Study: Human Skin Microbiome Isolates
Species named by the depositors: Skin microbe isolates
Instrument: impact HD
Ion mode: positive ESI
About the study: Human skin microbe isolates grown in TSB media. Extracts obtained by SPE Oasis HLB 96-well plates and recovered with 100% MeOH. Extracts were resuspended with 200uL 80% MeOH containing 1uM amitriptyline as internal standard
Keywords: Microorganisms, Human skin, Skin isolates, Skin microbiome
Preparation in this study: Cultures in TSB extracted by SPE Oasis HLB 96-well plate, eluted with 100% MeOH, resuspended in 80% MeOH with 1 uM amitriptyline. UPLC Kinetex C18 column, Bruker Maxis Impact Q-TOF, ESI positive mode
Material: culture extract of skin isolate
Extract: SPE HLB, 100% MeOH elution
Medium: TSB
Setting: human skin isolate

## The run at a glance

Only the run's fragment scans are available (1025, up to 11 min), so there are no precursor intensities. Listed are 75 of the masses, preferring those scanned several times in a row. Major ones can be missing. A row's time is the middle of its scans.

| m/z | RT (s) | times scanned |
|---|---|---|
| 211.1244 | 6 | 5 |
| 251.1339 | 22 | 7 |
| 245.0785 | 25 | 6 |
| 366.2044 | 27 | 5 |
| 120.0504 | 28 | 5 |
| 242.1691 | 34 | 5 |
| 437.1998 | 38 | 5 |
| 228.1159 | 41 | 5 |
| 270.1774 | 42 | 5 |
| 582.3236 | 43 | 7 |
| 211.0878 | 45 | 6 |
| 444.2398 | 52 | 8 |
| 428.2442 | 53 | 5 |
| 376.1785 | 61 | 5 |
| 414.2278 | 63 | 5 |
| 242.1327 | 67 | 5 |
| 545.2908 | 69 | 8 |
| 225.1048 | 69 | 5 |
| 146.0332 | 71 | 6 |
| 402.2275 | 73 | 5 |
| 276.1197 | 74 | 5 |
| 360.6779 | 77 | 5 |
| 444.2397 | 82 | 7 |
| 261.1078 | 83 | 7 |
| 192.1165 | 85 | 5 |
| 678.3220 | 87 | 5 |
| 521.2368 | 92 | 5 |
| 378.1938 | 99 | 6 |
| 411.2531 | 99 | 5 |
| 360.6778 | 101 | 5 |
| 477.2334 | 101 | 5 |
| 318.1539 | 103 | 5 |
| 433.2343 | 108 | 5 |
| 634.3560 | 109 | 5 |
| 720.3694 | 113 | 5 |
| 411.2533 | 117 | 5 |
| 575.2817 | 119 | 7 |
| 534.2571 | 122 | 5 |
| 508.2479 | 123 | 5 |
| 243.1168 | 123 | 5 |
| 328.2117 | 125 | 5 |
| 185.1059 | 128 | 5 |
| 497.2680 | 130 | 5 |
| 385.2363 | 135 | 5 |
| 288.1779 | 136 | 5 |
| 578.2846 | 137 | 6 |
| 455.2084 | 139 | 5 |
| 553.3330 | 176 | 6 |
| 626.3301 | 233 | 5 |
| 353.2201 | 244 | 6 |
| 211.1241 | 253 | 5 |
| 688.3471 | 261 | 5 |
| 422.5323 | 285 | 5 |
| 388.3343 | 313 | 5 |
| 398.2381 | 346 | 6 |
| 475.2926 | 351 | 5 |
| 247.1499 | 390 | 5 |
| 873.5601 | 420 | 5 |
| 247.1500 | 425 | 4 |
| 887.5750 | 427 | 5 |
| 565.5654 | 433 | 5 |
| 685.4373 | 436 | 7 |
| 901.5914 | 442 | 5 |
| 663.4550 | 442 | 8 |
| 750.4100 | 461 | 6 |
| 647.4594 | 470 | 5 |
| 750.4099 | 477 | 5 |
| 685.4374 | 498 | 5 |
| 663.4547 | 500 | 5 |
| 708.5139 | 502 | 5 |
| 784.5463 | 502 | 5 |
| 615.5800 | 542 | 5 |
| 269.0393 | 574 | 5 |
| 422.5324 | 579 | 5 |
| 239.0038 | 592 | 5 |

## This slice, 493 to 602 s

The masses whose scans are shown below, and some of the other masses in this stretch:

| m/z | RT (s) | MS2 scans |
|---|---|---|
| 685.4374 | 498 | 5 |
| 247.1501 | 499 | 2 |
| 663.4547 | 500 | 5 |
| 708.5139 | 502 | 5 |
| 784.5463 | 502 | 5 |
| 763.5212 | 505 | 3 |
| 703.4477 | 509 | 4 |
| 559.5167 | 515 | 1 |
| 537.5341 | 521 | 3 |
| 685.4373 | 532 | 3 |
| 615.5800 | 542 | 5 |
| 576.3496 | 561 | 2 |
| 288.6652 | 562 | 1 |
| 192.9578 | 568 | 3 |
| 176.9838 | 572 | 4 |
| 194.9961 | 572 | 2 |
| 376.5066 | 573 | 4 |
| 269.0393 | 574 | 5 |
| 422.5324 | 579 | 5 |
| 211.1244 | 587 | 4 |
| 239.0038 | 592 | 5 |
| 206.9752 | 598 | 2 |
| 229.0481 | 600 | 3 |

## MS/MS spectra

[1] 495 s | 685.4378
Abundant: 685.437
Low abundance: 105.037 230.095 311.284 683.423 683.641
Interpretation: Ion formula C42H63NaO4P+; adduct and structure open. Another ion of the same compound would help confirm this.

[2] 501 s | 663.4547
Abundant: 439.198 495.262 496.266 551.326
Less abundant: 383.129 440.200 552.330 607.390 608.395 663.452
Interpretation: Ion formula C42H64O4P+; adduct and structure open. A better scan would help confirm this.

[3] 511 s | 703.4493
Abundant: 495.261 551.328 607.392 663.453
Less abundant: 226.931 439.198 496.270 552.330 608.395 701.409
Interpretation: Best ion formula, uncertain: C42H65NaO5P+.
Annotated peaks: 607.392: C38H56O4P+ (loss of C4H9NaO); 551.328: C34H48O4P+ (loss of C8H17NaO); 496.270: C28H42NaO4P+•

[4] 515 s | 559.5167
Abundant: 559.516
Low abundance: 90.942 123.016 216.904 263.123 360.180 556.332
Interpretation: Reads as inorganic or metal-containing ion. A better scan would help confirm this.

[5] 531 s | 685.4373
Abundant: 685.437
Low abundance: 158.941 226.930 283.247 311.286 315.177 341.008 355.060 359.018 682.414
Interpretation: Best ion formula, uncertain: C42H63NaO4P+. Another ion of the same compound would help confirm this.

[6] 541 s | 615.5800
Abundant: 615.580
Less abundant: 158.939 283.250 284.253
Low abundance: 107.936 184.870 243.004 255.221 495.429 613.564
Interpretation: Reads as inorganic or metal-containing ion. A better scan would help confirm this.

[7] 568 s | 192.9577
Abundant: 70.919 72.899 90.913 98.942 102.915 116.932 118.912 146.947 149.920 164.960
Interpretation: Reads as inorganic or metal-containing ion.

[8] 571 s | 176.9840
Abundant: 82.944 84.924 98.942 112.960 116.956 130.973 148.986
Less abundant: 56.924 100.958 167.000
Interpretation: Reads as inorganic or metal-containing ion.

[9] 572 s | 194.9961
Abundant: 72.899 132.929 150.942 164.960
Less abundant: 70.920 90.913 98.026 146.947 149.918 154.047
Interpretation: Reads as inorganic or metal-containing ion.

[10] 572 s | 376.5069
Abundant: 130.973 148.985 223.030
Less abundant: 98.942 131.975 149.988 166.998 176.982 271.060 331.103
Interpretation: Reads as inorganic or metal-containing ion. A better scan would help confirm this.

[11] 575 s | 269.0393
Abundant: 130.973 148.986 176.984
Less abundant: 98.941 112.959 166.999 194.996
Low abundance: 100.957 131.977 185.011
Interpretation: Reads as inorganic or metal-containing ion.

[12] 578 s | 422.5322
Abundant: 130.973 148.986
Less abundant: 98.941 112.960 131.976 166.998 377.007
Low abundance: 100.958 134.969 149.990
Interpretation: Reads as inorganic or metal-containing ion.

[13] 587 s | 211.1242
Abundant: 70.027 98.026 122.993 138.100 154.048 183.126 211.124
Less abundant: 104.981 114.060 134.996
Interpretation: No confident formula. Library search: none.

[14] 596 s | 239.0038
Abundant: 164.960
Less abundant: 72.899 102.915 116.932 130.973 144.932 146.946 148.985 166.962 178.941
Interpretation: Reads as inorganic or metal-containing ion.

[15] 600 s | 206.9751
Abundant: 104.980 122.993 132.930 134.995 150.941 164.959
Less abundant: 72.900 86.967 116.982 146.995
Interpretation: Reads as inorganic or metal-containing ion.

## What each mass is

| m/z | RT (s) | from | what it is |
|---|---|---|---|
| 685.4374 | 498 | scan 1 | probably C42H63NaO4P+ |
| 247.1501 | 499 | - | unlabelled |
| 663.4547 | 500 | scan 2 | probably C42H64O4P+ |
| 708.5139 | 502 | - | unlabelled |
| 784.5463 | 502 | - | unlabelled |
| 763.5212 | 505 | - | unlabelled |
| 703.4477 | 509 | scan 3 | tentatively C42H65NaO5P+ |
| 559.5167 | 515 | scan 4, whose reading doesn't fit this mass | unlabelled |
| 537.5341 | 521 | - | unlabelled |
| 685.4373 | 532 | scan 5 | tentatively C42H63NaO4P+ |
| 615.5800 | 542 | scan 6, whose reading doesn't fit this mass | unlabelled |
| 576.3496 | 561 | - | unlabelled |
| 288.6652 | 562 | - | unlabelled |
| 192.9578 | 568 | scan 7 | probably an inorganic or metal-containing ion |
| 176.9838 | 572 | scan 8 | probably an inorganic or metal-containing ion |
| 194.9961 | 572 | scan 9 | probably an inorganic or metal-containing ion |
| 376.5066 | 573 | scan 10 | probably an inorganic or metal-containing ion |
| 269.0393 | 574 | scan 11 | probably an inorganic or metal-containing ion |
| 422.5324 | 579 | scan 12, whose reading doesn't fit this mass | unlabelled |
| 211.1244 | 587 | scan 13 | unlabelled |
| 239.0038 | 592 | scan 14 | probably an inorganic or metal-containing ion |
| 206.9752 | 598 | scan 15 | probably an inorganic or metal-containing ion |
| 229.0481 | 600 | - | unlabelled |